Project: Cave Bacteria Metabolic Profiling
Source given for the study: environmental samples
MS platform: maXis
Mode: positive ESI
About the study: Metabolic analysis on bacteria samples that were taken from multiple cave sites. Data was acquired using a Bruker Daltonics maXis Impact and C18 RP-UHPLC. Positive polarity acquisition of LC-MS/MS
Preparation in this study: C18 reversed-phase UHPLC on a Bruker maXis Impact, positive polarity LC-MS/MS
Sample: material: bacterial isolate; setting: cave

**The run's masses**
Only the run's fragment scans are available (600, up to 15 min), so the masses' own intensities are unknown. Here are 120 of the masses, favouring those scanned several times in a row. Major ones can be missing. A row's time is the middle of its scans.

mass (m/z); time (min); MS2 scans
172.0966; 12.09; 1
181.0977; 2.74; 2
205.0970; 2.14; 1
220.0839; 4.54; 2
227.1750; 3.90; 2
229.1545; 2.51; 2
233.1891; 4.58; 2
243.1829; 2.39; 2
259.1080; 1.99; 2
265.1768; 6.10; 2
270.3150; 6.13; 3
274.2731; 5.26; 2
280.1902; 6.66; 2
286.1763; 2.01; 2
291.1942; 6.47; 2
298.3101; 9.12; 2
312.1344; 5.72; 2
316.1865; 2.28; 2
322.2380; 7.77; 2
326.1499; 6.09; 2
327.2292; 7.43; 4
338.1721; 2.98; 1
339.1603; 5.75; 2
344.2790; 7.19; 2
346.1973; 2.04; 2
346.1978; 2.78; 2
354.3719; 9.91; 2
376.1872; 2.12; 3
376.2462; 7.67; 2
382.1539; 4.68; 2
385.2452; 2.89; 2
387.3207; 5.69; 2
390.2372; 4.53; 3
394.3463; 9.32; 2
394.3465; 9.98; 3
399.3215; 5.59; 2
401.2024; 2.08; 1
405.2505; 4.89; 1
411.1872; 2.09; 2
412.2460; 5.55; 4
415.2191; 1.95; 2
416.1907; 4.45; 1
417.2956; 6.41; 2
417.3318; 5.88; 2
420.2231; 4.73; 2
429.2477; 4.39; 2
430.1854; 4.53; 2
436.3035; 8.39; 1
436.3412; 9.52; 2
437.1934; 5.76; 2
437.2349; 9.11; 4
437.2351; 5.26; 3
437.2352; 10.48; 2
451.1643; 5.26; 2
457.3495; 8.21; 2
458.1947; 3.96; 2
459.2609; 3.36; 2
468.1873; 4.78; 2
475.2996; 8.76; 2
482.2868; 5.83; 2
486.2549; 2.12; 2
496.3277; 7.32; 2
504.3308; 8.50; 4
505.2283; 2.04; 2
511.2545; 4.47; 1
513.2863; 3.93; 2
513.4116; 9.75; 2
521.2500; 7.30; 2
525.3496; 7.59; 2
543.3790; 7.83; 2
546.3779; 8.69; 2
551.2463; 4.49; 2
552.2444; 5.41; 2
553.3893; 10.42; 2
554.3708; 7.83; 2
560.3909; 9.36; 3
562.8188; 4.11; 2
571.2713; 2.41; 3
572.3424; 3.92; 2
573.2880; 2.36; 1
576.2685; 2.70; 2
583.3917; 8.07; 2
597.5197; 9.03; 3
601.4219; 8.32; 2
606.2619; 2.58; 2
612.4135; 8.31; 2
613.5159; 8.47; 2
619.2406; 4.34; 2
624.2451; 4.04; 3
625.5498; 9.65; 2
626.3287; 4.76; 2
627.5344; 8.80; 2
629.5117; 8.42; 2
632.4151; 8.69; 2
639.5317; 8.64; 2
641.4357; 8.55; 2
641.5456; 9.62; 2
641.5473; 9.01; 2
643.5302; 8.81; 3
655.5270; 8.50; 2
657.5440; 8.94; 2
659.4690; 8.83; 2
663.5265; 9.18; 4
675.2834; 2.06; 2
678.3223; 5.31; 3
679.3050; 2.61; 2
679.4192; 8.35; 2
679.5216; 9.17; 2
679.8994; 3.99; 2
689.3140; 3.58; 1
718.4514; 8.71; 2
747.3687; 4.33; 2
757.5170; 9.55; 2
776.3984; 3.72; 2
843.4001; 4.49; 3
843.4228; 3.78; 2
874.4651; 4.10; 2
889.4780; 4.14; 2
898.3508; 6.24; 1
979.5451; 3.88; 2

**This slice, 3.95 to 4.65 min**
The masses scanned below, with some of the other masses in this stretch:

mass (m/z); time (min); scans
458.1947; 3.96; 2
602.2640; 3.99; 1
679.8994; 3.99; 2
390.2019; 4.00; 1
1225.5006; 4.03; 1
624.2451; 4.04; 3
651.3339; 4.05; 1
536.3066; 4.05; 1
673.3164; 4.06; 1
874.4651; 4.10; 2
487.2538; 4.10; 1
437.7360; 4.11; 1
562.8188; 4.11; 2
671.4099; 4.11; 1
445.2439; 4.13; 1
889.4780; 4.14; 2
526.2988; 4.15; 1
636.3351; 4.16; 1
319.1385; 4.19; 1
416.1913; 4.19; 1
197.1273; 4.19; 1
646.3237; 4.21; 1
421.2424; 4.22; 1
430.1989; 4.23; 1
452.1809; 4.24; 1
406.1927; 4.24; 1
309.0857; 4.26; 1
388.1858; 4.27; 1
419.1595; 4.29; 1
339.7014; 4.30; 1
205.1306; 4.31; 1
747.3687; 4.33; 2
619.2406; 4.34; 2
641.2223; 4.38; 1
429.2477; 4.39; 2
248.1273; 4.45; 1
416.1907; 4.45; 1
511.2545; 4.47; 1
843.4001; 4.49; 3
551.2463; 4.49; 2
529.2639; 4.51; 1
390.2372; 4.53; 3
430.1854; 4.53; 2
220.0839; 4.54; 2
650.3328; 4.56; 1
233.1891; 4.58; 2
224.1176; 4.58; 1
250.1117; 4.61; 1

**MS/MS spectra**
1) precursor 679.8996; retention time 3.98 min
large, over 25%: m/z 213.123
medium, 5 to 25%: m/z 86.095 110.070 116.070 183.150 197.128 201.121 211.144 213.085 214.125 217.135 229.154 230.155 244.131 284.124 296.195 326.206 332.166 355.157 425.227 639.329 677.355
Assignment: By mass alone: 116.070 C5H10NO2+, 86.095 C5H12N+.

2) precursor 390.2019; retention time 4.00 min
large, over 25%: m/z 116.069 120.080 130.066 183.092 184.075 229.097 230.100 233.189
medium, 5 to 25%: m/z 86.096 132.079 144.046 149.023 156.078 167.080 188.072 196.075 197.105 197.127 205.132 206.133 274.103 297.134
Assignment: By mass alone: 116.069 C5H10NO2+, 86.096 C5H12N+. Ranked ion formulas (unconfirmed): C20H28N3O5+ 0.25.

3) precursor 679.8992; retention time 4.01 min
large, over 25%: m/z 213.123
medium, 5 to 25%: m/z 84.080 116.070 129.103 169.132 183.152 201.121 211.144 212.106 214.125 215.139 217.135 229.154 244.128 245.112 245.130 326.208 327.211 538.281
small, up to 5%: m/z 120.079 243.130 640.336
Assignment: By mass alone: 116.070 C5H10NO2+, 84.080 C5H10N+.

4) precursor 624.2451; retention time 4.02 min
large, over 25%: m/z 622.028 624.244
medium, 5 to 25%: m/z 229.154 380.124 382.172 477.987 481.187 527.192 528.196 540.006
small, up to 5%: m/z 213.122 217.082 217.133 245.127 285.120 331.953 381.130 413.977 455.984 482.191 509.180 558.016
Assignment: Ion C29H39N5NaO7S+, likely [M+Na]+ of C29H39N5O7S; structure open.

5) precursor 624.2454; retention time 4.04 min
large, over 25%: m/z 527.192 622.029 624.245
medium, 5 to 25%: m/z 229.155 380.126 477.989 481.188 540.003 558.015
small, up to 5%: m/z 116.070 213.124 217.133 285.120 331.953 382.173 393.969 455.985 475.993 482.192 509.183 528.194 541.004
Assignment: Ion C29H39N5NaO7S+, likely [M+Na]+ of C29H39N5O7S; structure open.

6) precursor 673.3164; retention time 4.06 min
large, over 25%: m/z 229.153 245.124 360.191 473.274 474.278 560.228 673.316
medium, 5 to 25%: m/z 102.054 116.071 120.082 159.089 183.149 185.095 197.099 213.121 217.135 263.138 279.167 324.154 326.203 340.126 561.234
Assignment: By mass alone: 116.071 C5H10NO2+, 102.054 C4H8NO2+.

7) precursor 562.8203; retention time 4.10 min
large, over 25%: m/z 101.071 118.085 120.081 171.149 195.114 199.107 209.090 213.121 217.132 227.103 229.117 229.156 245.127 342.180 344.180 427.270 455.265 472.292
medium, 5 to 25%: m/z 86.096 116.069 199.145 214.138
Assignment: By mass alone: 118.085 C5H12NO2+, 116.069 C5H10NO2+, 101.071 C4H9N2O+, 86.096 C5H12N+. Possible markers: 86.096 (leucine or isoleucine immonium).

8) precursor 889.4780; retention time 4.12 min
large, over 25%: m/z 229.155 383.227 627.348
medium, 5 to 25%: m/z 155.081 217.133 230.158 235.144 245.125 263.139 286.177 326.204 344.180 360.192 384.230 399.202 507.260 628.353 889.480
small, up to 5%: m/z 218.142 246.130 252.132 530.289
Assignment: Tentatively CCC(C)C(NC(=O)C1CCCN1C(=O)CNC(=O)C1CCCN1C(=O)C(Cc1ccccc1)NC(=O)C1CCCN1C(=O)C(Cc1ccc(O)cc1)NC(=O)C(N)C(C)C)C(=O)O or a related isomer (C46H64N8O10, [M+H]+). Likely class: Carboxylic acids and derivatives.
Candidates for C46H64N8O10 [M+H]+, with the chance of each: CCC(C)C(NC(=O)C1CCCN1C(=O)CNC(=O)C1CCCN1C(=O)C(Cc1ccccc1)NC(=O)C1CCCN1C(=O)C(Cc1ccc(O)cc1)NC(=O)C(N)C(C)C)C(=O)O (38%) | other (62%)
Fragment ions: 155.081 = C7H11N2O2+ | 217.133 = C13H17N2O+ | 229.155 = C11H21N2O3+ | 889.480 = precursor

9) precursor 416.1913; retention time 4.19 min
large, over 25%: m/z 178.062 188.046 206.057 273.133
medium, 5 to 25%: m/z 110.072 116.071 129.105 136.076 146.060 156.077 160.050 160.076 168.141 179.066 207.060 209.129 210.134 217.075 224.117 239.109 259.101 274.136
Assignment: Ion C20H26N5O5+, likely [M+H]+ of C20H25N5O5; structure open. Likely class: Carboxylic acids and derivatives. This scan alone may not settle the call.
Fragment ions: 110.072 = C5H8N3+ | 116.071 = C5H10NO2+ | 136.076 = C8H10NO+ | 146.060 = C9H8NO+ | 156.077 = C6H10N3O2+ | 160.050 = C8H6N3O+ | 160.076 = C10H10NO+ | 178.062 = C8H8N3O2+ | 188.046 = C9H6N3O2+ | 206.057 = C9H8N3O3+ | 209.129 = C11H17N2O2+ | 217.075 = C15H9N2+ | 224.117 = C14H14N3+ (C6H12N2O5 lost) | 239.109 = C16H15O2+ (C4H11N5O3 lost) | 273.133 = C14H17N4O2+ (C6H9NO3 lost)

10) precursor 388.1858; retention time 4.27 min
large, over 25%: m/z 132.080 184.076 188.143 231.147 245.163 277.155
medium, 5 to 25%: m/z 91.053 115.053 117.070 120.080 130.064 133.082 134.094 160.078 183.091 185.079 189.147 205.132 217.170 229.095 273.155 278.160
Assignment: Best ion formula, uncertain: C20H26N3O5+.
Fragment ions: 91.053 = C7H7+ | 115.053 = C9H7+ | 117.070 = C9H9+ | 120.080 = C8H10N+ | 130.064 = C9H8N+ | 132.080 = C9H10N+ | 160.078 = C10H10NO+ | 183.091 = C12H11N2+ | 184.076 = C12H10NO+ | 188.143 = C13H18N+ | 205.132 = C12H17N2O+ (C8H9NO4 lost) | 217.170 = C14H21N2+ (C6H5NO5 lost) | 229.095 = C13H13N2O2+ (C7H13NO3 lost) | 245.163 = C15H21N2O+ (C5H5NO4 lost) | 277.155 = C15H21N2O3+ (C5H5NO2 lost)

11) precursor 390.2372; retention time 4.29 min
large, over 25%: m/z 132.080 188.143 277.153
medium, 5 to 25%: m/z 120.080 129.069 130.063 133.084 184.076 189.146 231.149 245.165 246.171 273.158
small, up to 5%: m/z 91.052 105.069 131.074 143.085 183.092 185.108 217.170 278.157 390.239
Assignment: Best ion formula, uncertain: C21H32N3O4+.
Fragment ions: 120.080 = C8H10N+ | 129.069 = C10H9+ | 132.080 = C9H10N+ | 184.076 = C12H10NO+ | 188.143 = C13H18N+ | 231.149 = C14H19N2O+ (C7H13NO3 lost) | 245.165 = C15H21N2O+ (C6H11NO3 lost) | 273.158 = C16H21N2O2+ (C5H11NO2 lost) | 277.153 = C15H21N2O3+ (C6H11NO lost) | 390.239 = precursor

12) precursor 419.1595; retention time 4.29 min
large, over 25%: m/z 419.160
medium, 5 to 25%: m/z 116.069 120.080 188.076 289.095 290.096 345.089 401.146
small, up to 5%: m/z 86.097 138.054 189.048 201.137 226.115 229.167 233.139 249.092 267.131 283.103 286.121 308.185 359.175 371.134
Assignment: Neutral losses: H2O to 401.146. By mass alone: 86.097 C5H12N+. Possible markers: 86.097 (leucine or isoleucine immonium). Ranked ion formulas (unconfirmed): C17H28N2O8P+ 0.20; C16H27N4O7S+ 0.08.

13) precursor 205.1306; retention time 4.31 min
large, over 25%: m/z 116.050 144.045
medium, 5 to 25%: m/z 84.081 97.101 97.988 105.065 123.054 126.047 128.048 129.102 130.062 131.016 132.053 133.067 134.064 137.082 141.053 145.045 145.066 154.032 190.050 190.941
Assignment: By mass alone: 97.101 C7H13+, 84.081 C5H10N+.

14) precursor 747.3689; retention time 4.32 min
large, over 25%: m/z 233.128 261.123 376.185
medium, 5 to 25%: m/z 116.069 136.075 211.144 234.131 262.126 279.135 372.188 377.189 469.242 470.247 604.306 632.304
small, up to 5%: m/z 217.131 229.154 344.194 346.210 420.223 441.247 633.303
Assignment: Ion C39H51N6O9+, likely [M+H]+ of C39H50N6O9; structure open. Likely class: Polypeptides.
Fragment ions: 136.075 = C8H10NO+ | 211.144 = C11H19N2O2+ | 233.128 = C13H17N2O2+ | 261.123 = C14H17N2O3+ | 372.188 = C15H26N5O6+ | 604.306 = C34H42N3O7+ (C5H9N3O2 lost)

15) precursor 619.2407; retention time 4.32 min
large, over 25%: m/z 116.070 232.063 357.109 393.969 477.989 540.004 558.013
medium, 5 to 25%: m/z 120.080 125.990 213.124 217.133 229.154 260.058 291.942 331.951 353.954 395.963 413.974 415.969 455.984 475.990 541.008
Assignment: Ion C29H39N4O9S+, likely [M+H]+ of C29H38N4O9S; structure open. Some main peaks are unassigned, so the spectrum may be mixed.

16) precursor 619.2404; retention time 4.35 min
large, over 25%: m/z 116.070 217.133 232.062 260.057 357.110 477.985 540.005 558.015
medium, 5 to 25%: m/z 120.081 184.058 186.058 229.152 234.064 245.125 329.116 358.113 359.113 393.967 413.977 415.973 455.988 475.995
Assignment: Ion C29H39N4O9S+, likely [M+H]+ of C29H38N4O9S; structure open.
Fragment ions: 116.070 = C5H10NO2+ | 120.081 = C8H10N+ | 186.058 = C8H12NO2S+ | 217.133 = C13H17N2O+ | 245.125 = C9H17N4O4+

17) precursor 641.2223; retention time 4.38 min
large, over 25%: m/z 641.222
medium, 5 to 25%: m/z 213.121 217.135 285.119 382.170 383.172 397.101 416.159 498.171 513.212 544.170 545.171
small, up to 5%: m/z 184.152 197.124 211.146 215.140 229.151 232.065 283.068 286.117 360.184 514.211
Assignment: Appears at about the same time as scan 15, and together they fit one molecule, C29H38N4O9S, as [M+H]+ there and [M+Na]+ here. The ion is then C29H38N4NaO9S+.
Fragment ions: 229.151 = C9H22N2NaO3+ | 641.222 = precursor

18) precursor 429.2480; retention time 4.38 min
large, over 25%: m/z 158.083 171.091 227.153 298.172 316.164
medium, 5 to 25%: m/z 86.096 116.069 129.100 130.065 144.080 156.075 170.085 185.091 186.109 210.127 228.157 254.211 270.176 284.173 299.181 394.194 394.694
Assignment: Ion C23H33N4O4+, likely [M+H]+ of C23H32N4O4; structure open.
Fragment ions: 86.096 = C5H12N+ | 130.065 = C9H8N+ | 144.080 = C10H10N+ | 156.075 = C6H10N3O2+ | 171.091 = C11H11N2+ | 185.091 = C8H13N2O3+ | 210.127 = C15H16N+ | 254.211 = C15H28NO2+ (C8H5N3O2 lost) | 316.164 = C17H22N3O3+ (C6H11NO lost)

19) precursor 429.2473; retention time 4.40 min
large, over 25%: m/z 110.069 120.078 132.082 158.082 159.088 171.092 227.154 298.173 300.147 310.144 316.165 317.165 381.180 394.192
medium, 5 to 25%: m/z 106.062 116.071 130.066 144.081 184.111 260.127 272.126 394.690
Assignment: Ion C23H33N4O4+, likely [M+H]+ of C23H32N4O4; structure open. This scan alone may not settle the call.
Fragment ions: 116.071 = C5H10NO2+ | 120.078 = C3H10N3O2+ | 130.066 = C9H8N+ | 132.082 = C9H10N+ | 144.081 = C10H10N+ | 158.082 = C7H12NO3+ | 159.088 = C5H11N4O2+ | 171.092 = C11H11N2+ | 184.111 = C13H14N+ | 227.154 = C15H19N2+ | 260.127 = C15H18NO3+ (C8H15N3O lost) | 272.126 = C16H18NO3+ (C7H15N3O lost) | 298.173 = C14H24N3O4+ (C9H9N lost) | 310.144 = C19H20NO3+ (C4H13N3O lost) | 316.165 = C17H22N3O3+ (C6H11NO lost) | 317.165 = C21H21N2O+

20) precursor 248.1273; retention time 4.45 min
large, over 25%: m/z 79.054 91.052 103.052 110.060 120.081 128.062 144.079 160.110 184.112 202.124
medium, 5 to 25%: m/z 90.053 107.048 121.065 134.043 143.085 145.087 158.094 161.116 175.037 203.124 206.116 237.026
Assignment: Ion C14H18NO3+, likely [M+H]+ of C14H17NO3; structure open.
Candidates for C14H17NO3 [M+H]+, with the chance of each: 2-(4-oxopent-2-en-2-ylamino)-3-phenylpropanoic acid, CC(=O)C=C(C)NC(Cc1ccccc1)C(=O)O (30%) | 2-[acetyl(prop-2-enyl)amino]-3-phenylpropanoic acid, C=CCN(C(C)=O)C(Cc1ccccc1)C(=O)O (6%) | other (64%)
Fragment ions: 79.054 = C6H7+ (C8H11NO3 lost) | 103.052 = C8H7+ (C6H11NO3 lost) | 107.048 = C7H7O+ (C7H11NO2 lost) | 110.060 = C6H8NO+ (C8H10O2 lost) | 120.081 = C8H10N+ (C6H8O3 lost) | 121.065 = C8H9O+ (C6H9NO2 lost) | 143.085 = C11H11+ (C3H7NO3 lost) | 144.079 = C10H10N+ (C4H8O3 lost) | 145.087 = C7H13O3+ (C7H5N lost) | 175.037 = C10H7O3+ (C4H11N lost) | 184.112 = C13H14N+ (CH2O2 + H2O lost) | 202.124 = C13H16NO+ (CH2O2 lost) | 206.116 = C12H16NO2+ (C2H2O lost)

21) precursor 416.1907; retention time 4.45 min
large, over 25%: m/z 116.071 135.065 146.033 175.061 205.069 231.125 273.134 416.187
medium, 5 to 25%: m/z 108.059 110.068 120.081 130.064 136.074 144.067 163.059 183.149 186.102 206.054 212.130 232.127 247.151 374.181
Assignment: Neutral losses: C2H2O to 374.181. By mass alone: 116.071 C5H10NO2+.

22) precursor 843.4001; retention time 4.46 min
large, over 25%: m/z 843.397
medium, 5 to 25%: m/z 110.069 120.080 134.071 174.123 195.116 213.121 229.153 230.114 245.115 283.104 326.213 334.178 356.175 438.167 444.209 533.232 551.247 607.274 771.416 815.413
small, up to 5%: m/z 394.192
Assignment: Ion C41H56N8NaO10+, likely [M+Na]+ of C41H56N8O10; structure open. Another ion of the same compound would help confirm this.
Fragment ions: 110.069 = C3H9N3Na+ | 134.071 = C7H8N3+ | 174.123 = C7H16N3O2+ | 815.413 = C40H56N8NaO9+ (CO lost) | 843.397 = precursor

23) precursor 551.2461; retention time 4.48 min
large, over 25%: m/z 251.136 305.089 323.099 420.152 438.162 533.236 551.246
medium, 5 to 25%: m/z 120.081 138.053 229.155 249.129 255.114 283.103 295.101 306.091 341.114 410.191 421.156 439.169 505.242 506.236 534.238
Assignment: Ion C27H36N4NaO7+, likely [M+Na]+ of C27H36N4O7; structure open. This scan alone may not settle the call.
Fragment ions: 120.081 = C8H10N+ | 249.129 = C18H17O+ | 420.152 = C21H23N3NaO5+ (C6H13NO2 lost) | 439.169 = C23H28NaO7+ (C4H8N4 lost) | 505.242 = C26H34N4NaO5+ (CH2O2 lost) | 533.236 = C27H34N4NaO6+ (H2O lost) | 551.246 = precursor

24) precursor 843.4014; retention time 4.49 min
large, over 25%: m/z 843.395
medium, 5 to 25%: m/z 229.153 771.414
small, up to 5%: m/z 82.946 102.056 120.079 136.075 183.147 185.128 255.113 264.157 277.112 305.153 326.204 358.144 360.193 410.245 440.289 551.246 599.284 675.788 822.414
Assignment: Best ion formula, uncertain: C41H56N8NaO10+. Another ion of the same compound would help confirm this.
Fragment ions: 102.056 = C4H8NO2+ | 120.079 = C6H11NNa+ | 136.075 = C8H10NO+ | 183.147 = C8H20N2NaO+ | 843.395 = precursor

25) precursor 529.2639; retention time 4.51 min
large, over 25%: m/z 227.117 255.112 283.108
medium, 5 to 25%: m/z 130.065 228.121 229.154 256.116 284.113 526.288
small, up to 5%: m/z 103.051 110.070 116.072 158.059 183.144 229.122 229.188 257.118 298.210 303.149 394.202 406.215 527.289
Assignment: Comes out with scan 23, and the two masses fit one molecule, C27H36N4O7, as [M+Na]+ there and [M+H]+ here. So this ion is probably C27H37N4O7+.
Fragment ions: 110.070 = C5H8N3+ | 116.072 = C5H10NO2+ | 130.065 = C9H8N+ | 227.117 = C14H15N2O+ | 229.154 = C11H21N2O3+ | 255.112 = C15H15N2O2+ | 283.108 = C16H15N2O3+ | 298.210 = C15H28N3O3+

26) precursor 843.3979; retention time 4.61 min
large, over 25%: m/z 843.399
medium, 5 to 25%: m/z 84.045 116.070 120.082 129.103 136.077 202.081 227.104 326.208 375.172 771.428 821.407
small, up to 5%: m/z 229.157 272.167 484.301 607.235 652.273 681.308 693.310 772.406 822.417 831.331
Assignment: Best ion formula, uncertain: C41H56N8NaO10+. Another ion of the same compound would help confirm this.
Fragment ions: 84.045 = C4H6NO+ | 120.082 = C8H10N+ | 129.103 = C6H13N2O+ | 136.077 = C8H10NO+ | 843.399 = precursor

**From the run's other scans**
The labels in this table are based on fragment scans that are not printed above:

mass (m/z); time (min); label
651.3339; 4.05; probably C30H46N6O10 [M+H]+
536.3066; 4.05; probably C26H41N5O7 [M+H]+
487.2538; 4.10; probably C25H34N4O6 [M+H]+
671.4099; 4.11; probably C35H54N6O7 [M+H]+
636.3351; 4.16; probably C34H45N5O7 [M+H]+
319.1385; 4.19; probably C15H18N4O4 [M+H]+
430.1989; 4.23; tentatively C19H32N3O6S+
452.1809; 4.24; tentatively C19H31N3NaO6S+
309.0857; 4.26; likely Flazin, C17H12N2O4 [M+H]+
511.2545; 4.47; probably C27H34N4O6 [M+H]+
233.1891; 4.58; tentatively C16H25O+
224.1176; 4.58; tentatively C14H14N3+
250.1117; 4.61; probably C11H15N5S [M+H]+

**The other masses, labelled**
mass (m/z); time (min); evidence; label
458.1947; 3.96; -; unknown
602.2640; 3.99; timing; probably [M+H]+ of the molecule that gives 624.2451 (C29H39N5O7S)
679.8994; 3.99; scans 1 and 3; unknown
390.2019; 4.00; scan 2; unknown
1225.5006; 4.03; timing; probably [2M+Na]+ of the molecule that gives 624.2451 (C29H39N5O7S)
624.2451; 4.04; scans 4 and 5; probably C29H39N5O7S [M+Na]+
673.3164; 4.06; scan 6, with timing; probably [M+Na]+ of the molecule that gives 651.3339 (C30H46N6O10)
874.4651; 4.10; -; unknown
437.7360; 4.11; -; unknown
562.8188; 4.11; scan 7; unknown
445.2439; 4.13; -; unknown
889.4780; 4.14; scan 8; tentatively CCC(C)C(NC(=O)C1CCCN1C(=O)CNC(=O)C1CCCN1C(=O)C(Cc1ccccc1)NC(=O)C1CCCN1C(=O)C(Cc1ccc(O)cc1)NC(=O)C(N)C(C)C)C(=O)O or an isomer, C46H64N8O10 [M+H]+
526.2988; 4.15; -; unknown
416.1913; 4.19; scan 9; probably C20H25N5O5 [M+H]+
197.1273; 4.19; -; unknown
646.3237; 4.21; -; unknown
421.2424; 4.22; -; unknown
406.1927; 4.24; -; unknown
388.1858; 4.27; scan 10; tentatively C20H26N3O5+
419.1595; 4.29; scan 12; unknown
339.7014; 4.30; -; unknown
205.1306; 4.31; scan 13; unknown
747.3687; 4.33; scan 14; probably C39H50N6O9 [M+H]+
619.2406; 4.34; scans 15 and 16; probably C29H38N4O9S [M+H]+ (the spectrum may be mixed)
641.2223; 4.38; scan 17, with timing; probably [M+Na]+ of the molecule that gives 619.2406 (C29H38N4O9S)
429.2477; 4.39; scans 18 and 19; probably C23H32N4O4 [M+H]+
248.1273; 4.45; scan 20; probably C14H17NO3 [M+H]+
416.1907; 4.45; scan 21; unknown
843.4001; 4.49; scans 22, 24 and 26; probably C41H56N8O10 [M+Na]+
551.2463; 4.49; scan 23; probably C27H36N4O7 [M+Na]+
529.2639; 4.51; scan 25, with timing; probably [M+H]+ of the molecule that gives 551.2463 (C27H36N4O7)
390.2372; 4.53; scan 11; tentatively C21H32N3O4+
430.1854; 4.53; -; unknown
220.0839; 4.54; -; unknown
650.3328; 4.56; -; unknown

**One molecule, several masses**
- At 4.04 min, 3 masses probably come from one molecule, C29H39N5O7S: 624.2451 [M+Na]+, 602.2640 [M+H]+ and 1225.5006 [2M+Na]+.
- At 4.05 min, 2 masses probably come from one molecule, C30H46N6O10: 651.3339 [M+H]+ and 673.3164 [M+Na]+.
- At 4.34 min, 2 masses probably come from one molecule, C29H38N4O9S: 619.2406 [M+H]+ and 641.2223 [M+Na]+.
- At 4.49 min, 2 masses probably come from one molecule, C27H36N4O7: 551.2463 [M+Na]+ and 529.2639 [M+H]+.